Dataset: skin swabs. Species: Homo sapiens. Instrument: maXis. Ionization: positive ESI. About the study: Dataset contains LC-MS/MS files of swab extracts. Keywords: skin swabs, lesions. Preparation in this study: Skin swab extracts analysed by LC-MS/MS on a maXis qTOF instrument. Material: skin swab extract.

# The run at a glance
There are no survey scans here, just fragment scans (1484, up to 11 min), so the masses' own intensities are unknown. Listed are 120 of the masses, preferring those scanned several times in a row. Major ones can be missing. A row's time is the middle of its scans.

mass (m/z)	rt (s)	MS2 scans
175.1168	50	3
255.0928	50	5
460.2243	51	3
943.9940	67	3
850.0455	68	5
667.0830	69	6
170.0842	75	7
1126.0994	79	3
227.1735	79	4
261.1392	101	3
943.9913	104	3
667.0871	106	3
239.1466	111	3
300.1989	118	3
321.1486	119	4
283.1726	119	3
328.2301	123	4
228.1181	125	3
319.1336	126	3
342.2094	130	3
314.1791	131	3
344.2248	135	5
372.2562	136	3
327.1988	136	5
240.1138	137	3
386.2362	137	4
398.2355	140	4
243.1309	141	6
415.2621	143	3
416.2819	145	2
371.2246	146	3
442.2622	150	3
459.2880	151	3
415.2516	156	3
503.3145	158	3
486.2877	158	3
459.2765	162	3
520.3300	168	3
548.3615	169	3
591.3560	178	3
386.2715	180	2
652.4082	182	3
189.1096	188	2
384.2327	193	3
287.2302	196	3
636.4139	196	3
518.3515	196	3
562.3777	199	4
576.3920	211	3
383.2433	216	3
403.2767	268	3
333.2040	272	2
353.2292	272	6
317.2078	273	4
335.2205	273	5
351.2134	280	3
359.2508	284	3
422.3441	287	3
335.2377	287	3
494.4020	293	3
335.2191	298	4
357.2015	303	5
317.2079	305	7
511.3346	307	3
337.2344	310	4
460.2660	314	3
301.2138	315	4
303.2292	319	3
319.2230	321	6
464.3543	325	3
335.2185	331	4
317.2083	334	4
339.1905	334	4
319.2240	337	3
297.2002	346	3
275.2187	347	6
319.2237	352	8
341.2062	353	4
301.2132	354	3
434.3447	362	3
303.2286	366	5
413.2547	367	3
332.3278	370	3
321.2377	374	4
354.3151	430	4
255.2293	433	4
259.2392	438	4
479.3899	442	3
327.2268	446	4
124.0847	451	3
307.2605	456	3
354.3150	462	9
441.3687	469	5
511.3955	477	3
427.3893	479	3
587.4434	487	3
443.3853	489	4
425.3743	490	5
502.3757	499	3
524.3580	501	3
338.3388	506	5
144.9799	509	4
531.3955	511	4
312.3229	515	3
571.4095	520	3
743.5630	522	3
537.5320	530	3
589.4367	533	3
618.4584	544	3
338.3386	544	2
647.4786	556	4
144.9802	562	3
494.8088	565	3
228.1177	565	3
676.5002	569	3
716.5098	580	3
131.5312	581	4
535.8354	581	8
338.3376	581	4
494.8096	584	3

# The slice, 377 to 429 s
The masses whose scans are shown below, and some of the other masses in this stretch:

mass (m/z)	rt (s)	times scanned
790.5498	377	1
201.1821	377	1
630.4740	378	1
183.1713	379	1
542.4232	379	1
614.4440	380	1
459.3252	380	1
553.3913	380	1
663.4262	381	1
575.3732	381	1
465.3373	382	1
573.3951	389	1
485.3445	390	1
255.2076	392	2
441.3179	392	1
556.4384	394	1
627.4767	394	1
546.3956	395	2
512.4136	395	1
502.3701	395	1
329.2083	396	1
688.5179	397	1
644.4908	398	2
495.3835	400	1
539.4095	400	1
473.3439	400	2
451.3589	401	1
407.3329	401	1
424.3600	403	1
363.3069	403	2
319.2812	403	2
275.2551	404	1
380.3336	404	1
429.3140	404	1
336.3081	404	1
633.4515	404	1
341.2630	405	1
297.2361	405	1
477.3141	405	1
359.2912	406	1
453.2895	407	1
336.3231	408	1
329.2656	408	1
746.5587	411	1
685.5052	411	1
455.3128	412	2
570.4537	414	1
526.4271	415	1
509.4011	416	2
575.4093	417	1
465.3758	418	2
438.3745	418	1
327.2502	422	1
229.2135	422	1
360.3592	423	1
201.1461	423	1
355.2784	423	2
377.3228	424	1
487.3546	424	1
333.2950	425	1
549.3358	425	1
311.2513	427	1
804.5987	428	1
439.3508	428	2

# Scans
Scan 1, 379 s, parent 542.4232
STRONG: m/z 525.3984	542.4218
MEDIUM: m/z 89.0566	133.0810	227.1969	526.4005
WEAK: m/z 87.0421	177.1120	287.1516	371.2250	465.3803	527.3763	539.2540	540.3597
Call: Mass differences fit NH3 to 525.3984. Low-mass fragments fit 87.0421 C4H7O2+. No formula scored well. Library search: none.

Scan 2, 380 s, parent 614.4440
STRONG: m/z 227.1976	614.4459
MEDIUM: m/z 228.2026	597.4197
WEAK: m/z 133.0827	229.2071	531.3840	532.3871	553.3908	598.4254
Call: [M+NH4]+ of C30H60O11; a weak lead is CCCCCCCCCCCC(=O)OCCOCCOCCOCCOCCOCCOCCOCCOCCO or something close to it. Estimated probability 0.69. Likely class: Fatty Acyls.
Fragment ions: 227.1976: C14H27O2+; 597.4197: C30H61O11+ loss of NH3; 614.4459: C30H64NO11+ precursor

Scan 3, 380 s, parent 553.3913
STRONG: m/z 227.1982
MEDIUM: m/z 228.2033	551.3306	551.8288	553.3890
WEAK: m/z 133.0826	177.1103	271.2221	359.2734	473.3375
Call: Tentative composition C28H57O10+. Another ion of the same compound would help confirm this. Estimated probability 0.72.
Fragment ions: 177.1103: C8H17O4+; 227.1982: C14H27O2+; 553.3890: C28H57O10+ precursor

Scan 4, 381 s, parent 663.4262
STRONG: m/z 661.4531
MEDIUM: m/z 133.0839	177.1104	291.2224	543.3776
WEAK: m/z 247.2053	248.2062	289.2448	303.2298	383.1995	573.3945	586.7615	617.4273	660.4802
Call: Ion formula C32H64NaO12+; adduct and structure open. Another ion of the same compound would help confirm this.

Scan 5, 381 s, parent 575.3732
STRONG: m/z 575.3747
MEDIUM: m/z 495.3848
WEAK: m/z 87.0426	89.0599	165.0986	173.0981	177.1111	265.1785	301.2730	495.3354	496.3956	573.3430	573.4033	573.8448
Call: [M+Na]+ of C28H56O10; a weak lead is CCCCCCCCCCCC(=O)OCCOCCOCCOCCOCCOCCOCCOCCO or something close to it. Estimated probability 0.70. Likely class: Fatty Acyls. Another ion of the same compound would help confirm this.
Fragment ions: 87.0426: C4H7O2+; 89.0599: C4H9O2+; 177.1111: C8H17O4+; 301.2730: C18H37O3+; 495.3848: C26H55O8+ loss of C2HNaO2; 575.3747: C28H56NaO10+ precursor

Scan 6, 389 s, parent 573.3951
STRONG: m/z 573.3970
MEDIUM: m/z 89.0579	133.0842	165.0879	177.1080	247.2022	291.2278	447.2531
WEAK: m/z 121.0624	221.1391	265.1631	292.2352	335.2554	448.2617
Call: Ion C31H57O9+, likely [M+H]+ of C31H56O9; structure open.

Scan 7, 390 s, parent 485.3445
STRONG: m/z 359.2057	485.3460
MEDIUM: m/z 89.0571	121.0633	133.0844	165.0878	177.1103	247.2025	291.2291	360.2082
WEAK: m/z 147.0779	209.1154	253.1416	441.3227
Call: Ion C27H49O7+, likely [M+H]+ of C27H48O7; structure open. Estimated probability 0.87. Likely class: Benzene and substituted derivatives. This scan alone may not settle the call.
Possible structures for C27H48O7 [M+H]+ (probability): 21% CCCCCCC(C)(C)c1ccc(OCCOCCOCCOCCOCCOCCO)cc1; 4% CCCCCCCCCc1ccc(OCCOCCOCCOCCOCCOCCO)cc1; 75% other
Fragment ions: 121.0633: C8H9O+; 209.1154: C12H17O3+; 247.2025: C17H27O+; 253.1416: C14H21O4+; 291.2291: C19H31O2+ loss of C8H18O5; 359.2057: C18H31O7+ loss of C9H18; 441.3227: C25H45O6+ loss of C2H4O; 485.3460: C27H49O7+ precursor

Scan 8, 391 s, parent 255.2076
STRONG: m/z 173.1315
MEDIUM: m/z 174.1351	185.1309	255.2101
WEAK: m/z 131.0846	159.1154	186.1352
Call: Tentative composition C19H27+. Estimated probability 0.65.
Fragment ions: 131.0846: C10H11+ loss of C9H16; 173.1315: C13H17+ loss of C6H10; 185.1309: C14H17+ loss of C5H10; 255.2101: C19H27+ precursor

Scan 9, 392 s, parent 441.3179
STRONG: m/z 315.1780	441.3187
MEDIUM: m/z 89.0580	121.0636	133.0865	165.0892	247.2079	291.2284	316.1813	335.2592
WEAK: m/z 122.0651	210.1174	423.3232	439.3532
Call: Ion C25H45O6+, likely [M+H]+ of C25H44O6; structure open. Estimated probability 0.88. Likely class: Benzene and substituted derivatives.
Possible structures for C25H44O6 [M+H]+ (probability): 34% CCCCCCC(C)(C)c1ccc(OCCOCCOCCOCCOCCO)cc1; 18% CCCCCCCCCc1ccc(OCCOCCOCCOCCOCCO)cc1; 48% other
Fragment ions: 121.0636: C8H9O+; 165.0892: C10H13O2+; 247.2079: C17H27O+ loss of C8H18O5; 291.2284: C19H31O2+ loss of C6H14O4; 315.1780: C16H27O6+ loss of C9H18; 335.2592: C21H35O3+ loss of C4H10O3; 441.3187: C25H45O6+ precursor

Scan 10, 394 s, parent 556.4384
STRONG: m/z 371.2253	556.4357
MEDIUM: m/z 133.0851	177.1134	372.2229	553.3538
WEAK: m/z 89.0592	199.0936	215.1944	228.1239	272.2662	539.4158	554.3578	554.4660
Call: Tentative composition C28H62NO9+. Estimated probability 0.89.
Fragment ions: 89.0592: C4H9O2+; 133.0851: C6H13O3+; 177.1134: C8H17O4+; 228.1239: C11H18NO4+; 371.2253: C16H35O9+ loss of C12H27N; 372.2229: C15H34NO9+ loss of C13H28; 539.4158: C28H59O9+ loss of NH3; 556.4357: C28H62NO9+ precursor

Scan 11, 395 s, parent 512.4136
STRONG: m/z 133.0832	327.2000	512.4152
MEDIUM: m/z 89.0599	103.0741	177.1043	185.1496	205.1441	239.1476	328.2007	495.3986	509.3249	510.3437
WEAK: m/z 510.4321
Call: Tentative composition C26H58NO8+.

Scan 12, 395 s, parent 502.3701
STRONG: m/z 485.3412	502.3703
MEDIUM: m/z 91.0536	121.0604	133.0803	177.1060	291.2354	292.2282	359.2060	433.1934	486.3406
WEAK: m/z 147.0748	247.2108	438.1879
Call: Tentative composition C27H52NO7+. This scan alone may not settle the call. Estimated probability 0.78.
Fragment ions: 91.0536: C7H7+; 359.2060: C18H31O7+ loss of C9H21N; 485.3412: C27H49O7+ loss of NH3; 486.3406: C26H48NO7+ loss of CH4; 502.3703: C27H52NO7+ precursor

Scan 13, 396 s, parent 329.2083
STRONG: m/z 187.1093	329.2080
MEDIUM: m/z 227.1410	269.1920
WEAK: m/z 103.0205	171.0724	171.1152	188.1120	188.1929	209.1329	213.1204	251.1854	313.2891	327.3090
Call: Ion C21H29O3+, likely [M+H]+ of C21H28O3; structure open. This scan alone may not settle the call. Estimated probability 0.74.
Possible structures for C21H28O3 [M+H]+ (probability): 15% methyl 7-oxodehydroabietate, COC(=O)C1(C)CCCC2(C)c3ccc(C(C)C)cc3C(=O)CC12; 85% other
Fragment ions: 171.1152: C13H15+ loss of C8H14O3; 187.1093: C13H15O+ loss of C8H14O2; 209.1329: C16H17+ loss of C5H12O3; 227.1410: C16H19O+ loss of C5H10O2; 269.1920: C19H25O+ loss of C2H4O2; 329.2080: C21H29O3+ precursor

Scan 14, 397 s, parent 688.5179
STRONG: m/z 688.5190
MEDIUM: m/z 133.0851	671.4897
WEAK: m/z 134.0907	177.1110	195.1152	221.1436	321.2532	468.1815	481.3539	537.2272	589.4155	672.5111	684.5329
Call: Tentative composition C34H74NO12+. Estimated probability 0.58.
Fragment ions: 133.0851: C6H13O3+; 177.1110: C8H17O4+; 195.1152: C15H15+; 671.4897: C34H71O12+ loss of NH3; 688.5190: C34H74NO12+ precursor

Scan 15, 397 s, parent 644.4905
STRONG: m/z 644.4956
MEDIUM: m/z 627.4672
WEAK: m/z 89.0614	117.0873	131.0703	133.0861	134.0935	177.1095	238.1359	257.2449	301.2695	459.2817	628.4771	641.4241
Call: Ion C32H70NO11+, likely [M+NH4]+ of C32H66O11; structure open. Estimated probability 0.75.
Possible structures for C32H66O11 [M+NH4]+ (probability): 48% CCCCCCCCCCCCOCCOCCOCCOCCOCCOCCOCCOCCOCCOCCO; 52% other
Fragment ions: 89.0614: C4H9O2+; 131.0703: C6H11O3+; 133.0861: C6H13O3+; 257.2449: C16H33O2+; 459.2817: C20H43O11+ loss of C12H27N; 627.4672: C32H67O11+ loss of NH3; 644.4956: C32H70NO11+ precursor

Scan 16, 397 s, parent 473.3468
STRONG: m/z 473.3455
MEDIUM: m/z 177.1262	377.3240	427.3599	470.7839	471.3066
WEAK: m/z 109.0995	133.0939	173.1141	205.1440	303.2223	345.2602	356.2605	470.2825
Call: Tentative composition C24H50NaO7+. Another ion of the same compound would help confirm this.

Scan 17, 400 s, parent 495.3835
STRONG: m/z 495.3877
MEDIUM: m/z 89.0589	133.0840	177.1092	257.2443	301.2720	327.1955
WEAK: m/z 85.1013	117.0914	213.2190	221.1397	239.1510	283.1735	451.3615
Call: Ion C26H55O8+, likely [M+H]+ of C26H54O8; structure open. Estimated probability 0.96. Likely class: Organooxygen compounds.
Possible structures for C26H54O8 [M+H]+ (probability): 48% Dodecylheptaglycol, CCCCCCCCCCCCOCCOCCOCCOCCOCCOCCOCCO; 52% other
Fragment ions: 85.1013: C6H13+; 89.0589: C4H9O2+; 117.0914: C6H13O2+; 133.0840: C6H13O3+; 213.2190: C14H29O+; 221.1397: C10H21O5+; 239.1510: C10H23O6+; 257.2443: C16H33O2+; 283.1735: C12H27O7+; 301.2720: C18H37O3+ loss of C8H18O5; 451.3615: C24H51O7+ loss of C2H4O; 495.3877: C26H55O8+ precursor

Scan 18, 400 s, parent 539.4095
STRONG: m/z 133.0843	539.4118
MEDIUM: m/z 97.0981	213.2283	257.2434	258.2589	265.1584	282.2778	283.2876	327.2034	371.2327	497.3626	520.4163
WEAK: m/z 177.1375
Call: Tentative composition C28H59O9+. This scan alone may not settle the call.

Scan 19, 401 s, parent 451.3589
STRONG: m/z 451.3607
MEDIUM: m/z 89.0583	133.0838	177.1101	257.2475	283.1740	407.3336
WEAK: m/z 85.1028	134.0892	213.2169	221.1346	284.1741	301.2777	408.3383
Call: Ion C24H51O7+, likely [M+H]+ of C24H50O7; structure open. Estimated probability 0.95. Likely class: Organooxygen compounds.
Possible structures for C24H50O7 [M+H]+ (probability): 46% Hexaethylene glycol monododecyl ether, CCCCCCCCCCCCOCCOCCOCCOCCOCCOCCO; 54% other
Fragment ions: 85.1028: C6H13+; 257.2475: C16H33O2+ loss of C8H18O5; 283.1740: C12H27O7+ loss of C12H24; 407.3336: C22H47O6+ loss of C2H4O; 451.3607: C24H51O7+ precursor

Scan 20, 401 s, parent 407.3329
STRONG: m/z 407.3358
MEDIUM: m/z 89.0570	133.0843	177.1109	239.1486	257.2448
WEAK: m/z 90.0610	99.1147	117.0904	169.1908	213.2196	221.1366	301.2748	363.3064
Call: [M+H]+ of C22H46O6; a weak lead is Laureth-5, CCCCCCCCCCCCOCCOCCOCCOCCOCCO or something close to it. Estimated probability 0.66. Likely class: Organooxygen compounds.
Fragment ions: 117.0904: C6H13O2+; 213.2196: C14H29O+ loss of C8H18O5; 239.1486: C10H23O6+ loss of C12H24; 257.2448: C16H33O2+ loss of C6H14O4; 301.2748: C18H37O3+ loss of C4H10O3; 363.3064: C20H43O5+ loss of C2H4O; 407.3358: C22H47O6+ precursor

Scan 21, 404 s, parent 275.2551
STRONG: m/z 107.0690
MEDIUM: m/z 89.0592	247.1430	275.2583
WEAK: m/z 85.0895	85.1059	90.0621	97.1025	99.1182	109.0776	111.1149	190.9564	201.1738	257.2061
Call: Ion C16H35O3+, likely [M+H]+ of C16H34O3; structure open. Estimated probability 0.93. Likely class: Organooxygen compounds.
Possible structures for C16H34O3 [M+H]+ (probability): 48% 2-(2-dodecoxyethoxy)ethanol, CCCCCCCCCCCCOCCOCCO; 52% other
Fragment ions: 97.1025: C7H13+; 99.1182: C7H15+ loss of C9H20O3; 107.0690: C4H11O3+ loss of C12H24; 111.1149: C8H15+; 275.2583: C16H35O3+ precursor

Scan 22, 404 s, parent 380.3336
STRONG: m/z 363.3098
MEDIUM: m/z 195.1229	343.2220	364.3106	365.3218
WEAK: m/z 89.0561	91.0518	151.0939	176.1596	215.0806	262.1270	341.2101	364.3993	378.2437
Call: [M+NH4]+ of C20H42O5; a weak lead is 3,6,9,12-Tetraoxatetracosan-1-ol, CCCCCCCCCCCCOCCOCCOCCOCCO or something close to it. Estimated probability 0.57. Likely class: Organooxygen compounds. This scan alone may not settle the call.
Fragment ions: 195.1229: C8H19O5+ loss of C12H27N; 363.3098: C20H43O5+ loss of NH3

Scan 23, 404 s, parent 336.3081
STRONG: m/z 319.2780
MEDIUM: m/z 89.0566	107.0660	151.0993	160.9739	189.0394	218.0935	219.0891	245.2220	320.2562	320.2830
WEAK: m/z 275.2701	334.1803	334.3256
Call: Tentative composition C18H42NO4+. This scan alone may not settle the call. Much of the strong signal is not assigned to this ion.

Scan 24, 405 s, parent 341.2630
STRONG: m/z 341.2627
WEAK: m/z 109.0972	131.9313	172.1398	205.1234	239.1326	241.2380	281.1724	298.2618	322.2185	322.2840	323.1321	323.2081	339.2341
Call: Tentative composition C18H38NaO4+. Another ion of the same compound would help confirm this.

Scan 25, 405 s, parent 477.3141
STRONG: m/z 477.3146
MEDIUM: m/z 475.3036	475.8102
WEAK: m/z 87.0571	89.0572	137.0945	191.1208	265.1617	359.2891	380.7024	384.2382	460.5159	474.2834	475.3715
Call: No formula scored well. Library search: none.

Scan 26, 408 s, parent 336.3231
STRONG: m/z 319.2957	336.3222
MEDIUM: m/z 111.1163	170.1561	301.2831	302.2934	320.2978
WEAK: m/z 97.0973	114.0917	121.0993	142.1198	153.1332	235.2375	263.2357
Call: Mass differences fit NH3 to 319.2957. Low-mass fragments fit 111.1163 C8H15+. Ranked ion formulas (unconfirmed): C22H42NO+, score 0.46. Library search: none.

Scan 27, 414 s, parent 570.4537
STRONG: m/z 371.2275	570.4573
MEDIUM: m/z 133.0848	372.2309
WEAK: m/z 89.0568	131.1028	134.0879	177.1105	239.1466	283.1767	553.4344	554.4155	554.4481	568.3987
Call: Ion C29H64NO9+, likely [M+NH4]+ of C29H60O9; structure open. Estimated probability 0.91.
Possible structures for C29H60O9 [M+NH4]+ (probability): 23% CCCCCCCCCCCC(C)OCCOCCOCCOCCOCCOCCOCCOCCO; 6% CCCCCCCCCCCCCOCCOCCOCCOCCOCCOCCOCCOCCO; 3% CCCCCCC(CCCCCC)OCCOCCOCCOCCOCCOCCOCCOCCO (in silico); 68% other
Fragment ions: 133.0848: C6H13O3+; 177.1105: C8H17O4+; 283.1767: C12H27O7+; 371.2275: C16H35O9+ loss of C13H29N; 553.4344: C29H61O9+ loss of NH3; 570.4573: C29H64NO9+ precursor

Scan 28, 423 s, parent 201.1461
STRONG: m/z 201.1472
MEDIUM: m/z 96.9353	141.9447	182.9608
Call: Tentative composition C11H21O3+. This scan alone may not settle the call.

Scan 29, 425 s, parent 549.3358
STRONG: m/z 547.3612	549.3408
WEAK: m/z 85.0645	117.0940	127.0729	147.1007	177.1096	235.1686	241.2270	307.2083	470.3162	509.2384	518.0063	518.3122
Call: No formula scored well. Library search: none.

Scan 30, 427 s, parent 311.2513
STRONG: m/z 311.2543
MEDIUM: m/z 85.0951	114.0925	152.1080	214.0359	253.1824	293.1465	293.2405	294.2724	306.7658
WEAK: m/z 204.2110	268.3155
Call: Tentative composition C17H36NaO3+. Another ion of the same compound would help confirm this.

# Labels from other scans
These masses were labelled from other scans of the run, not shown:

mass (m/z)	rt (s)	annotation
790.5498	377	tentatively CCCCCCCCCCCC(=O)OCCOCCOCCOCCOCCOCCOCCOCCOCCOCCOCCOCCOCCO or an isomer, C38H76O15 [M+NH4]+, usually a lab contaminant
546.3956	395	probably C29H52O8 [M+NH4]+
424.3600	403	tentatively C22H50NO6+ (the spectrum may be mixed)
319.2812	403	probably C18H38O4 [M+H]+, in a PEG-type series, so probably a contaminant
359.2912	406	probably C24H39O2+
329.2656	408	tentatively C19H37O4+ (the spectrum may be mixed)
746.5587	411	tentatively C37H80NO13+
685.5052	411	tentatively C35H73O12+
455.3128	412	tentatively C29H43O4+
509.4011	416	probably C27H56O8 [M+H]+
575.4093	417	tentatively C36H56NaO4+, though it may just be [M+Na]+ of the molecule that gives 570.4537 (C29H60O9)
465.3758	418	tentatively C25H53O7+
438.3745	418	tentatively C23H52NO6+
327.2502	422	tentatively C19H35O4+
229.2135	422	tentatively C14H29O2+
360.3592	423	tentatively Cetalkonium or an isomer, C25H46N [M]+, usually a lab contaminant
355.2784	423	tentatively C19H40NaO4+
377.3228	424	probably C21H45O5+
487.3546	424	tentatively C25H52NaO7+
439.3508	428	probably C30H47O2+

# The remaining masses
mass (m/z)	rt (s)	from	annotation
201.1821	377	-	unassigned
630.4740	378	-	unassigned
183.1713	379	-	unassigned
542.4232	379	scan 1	unassigned
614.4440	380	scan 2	tentatively CCCCCCCCCCCC(=O)OCCOCCOCCOCCOCCOCCOCCOCCOCCO or an isomer, C30H60O11 [M+NH4]+, usually a lab contaminant
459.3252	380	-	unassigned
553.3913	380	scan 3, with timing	probably [M+H]+ of the molecule that gives 575.3732 (tentatively CCCCCCCCCCCC(=O)OCCOCCOCCOCCOCCOCCOCCOCCO or an isomer), usually a lab contaminant
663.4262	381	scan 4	probably C32H64NaO12+
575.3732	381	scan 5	tentatively CCCCCCCCCCCC(=O)OCCOCCOCCOCCOCCOCCOCCOCCO or an isomer, C28H56O10 [M+Na]+, usually a lab contaminant
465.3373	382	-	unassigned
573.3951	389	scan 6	probably C31H56O9 [M+H]+
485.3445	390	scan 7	probably C27H48O7 [M+H]+
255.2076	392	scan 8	tentatively C19H27+
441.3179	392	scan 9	probably C25H44O6 [M+H]+
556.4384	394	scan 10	tentatively C28H62NO9+
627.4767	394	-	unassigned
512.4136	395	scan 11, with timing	probably [M+NH4]+ of the molecule that gives 495.3835 (C26H54O8), in a PEG-type series, so probably a contaminant
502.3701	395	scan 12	tentatively C27H52NO7+
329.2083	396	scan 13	probably C21H28O3 [M+H]+
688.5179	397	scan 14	tentatively C34H74NO12+
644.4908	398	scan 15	probably C32H66O11 [M+NH4]+
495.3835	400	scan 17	probably C26H54O8 [M+H]+, in a PEG-type series, so probably a contaminant
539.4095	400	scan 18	tentatively C28H59O9+, in a PEG-type series, so probably a contaminant
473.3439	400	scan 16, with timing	probably [M+Na]+ of the molecule that gives 451.3589 (C24H50O7), in a PEG-type series, so probably a contaminant
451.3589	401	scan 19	probably C24H50O7 [M+H]+, in a PEG-type series, so probably a contaminant
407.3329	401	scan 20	tentatively Laureth-5 or an isomer, C22H46O6 [M+H]+, usually a lab contaminant
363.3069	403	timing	probably [M+H]+ of the molecule that gives 380.3336 (tentatively 3,6,9,12-Tetraoxatetracosan-1-ol or an isomer), usually a lab contaminant
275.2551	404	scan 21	probably C16H34O3 [M+H]+, in a PEG-type series, so probably a contaminant
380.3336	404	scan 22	tentatively 3,6,9,12-Tetraoxatetracosan-1-ol or an isomer, C20H42O5 [M+NH4]+, usually a lab contaminant
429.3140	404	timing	probably [M+Na]+ of the molecule that gives 407.3329 (tentatively Laureth-5 or an isomer), usually a lab contaminant
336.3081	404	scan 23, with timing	probably [M+NH4]+ of the molecule that gives 319.2812 (C18H38O4), in a PEG-type series, so probably a contaminant
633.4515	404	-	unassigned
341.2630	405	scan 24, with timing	probably [M+Na]+ of the molecule that gives 319.2812 (C18H38O4), in a PEG-type series, so probably a contaminant
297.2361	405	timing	probably [M+Na]+ of the molecule that gives 275.2551 (C16H34O3), in a PEG-type series, so probably a contaminant
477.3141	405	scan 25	unassigned
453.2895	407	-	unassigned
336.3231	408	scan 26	unassigned
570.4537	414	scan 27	probably C29H60O9 [M+NH4]+
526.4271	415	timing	probably [M+NH4]+ of the molecule that gives 509.4011 (C27H56O8)
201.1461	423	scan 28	tentatively C11H21O3+
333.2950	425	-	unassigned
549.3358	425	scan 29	unassigned
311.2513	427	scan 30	tentatively C17H36NaO3+
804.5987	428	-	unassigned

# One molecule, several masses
- At 381 s, 2 masses probably come from one molecule, tentatively CCCCCCCCCCCC(=O)OCCOCCOCCOCCOCCOCCOCCOCCO or an isomer (C28H56O10), usually a lab contaminant: 575.3732 [M+Na]+ and 553.3913 [M+H]+.
- At 400 s, 2 masses probably come from one molecule, C26H54O8, in a PEG-type series, so probably a contaminant: 495.3835 [M+H]+ and 512.4136 [M+NH4]+.
- At 401 s, 2 masses probably come from one molecule, C24H50O7, in a PEG-type series, so probably a contaminant: 451.3589 [M+H]+ and 473.3439 [M+Na]+.
- At 401 s, 2 masses probably come from one molecule, tentatively Laureth-5 or an isomer (C22H46O6), usually a lab contaminant: 407.3329 [M+H]+ and 429.3140 [M+Na]+.
- At 403 s, 3 masses probably come from one molecule, C18H38O4, in a PEG-type series, so probably a contaminant: 319.2812 [M+H]+, 341.2630 [M+Na]+ and 336.3081 [M+NH4]+.
- At 404 s, 2 masses probably come from one molecule, C16H34O3, in a PEG-type series, so probably a contaminant: 275.2551 [M+H]+ and 297.2361 [M+Na]+.
- At 404 s, 2 masses probably come from one molecule, tentatively 3,6,9,12-Tetraoxatetracosan-1-ol or an isomer (C20H42O5), usually a lab contaminant: 380.3336 [M+NH4]+ and 363.3069 [M+H]+.
- At 416 s, 2 masses probably come from one molecule, C27H56O8: 509.4011 [M+H]+ and 526.4271 [M+NH4]+.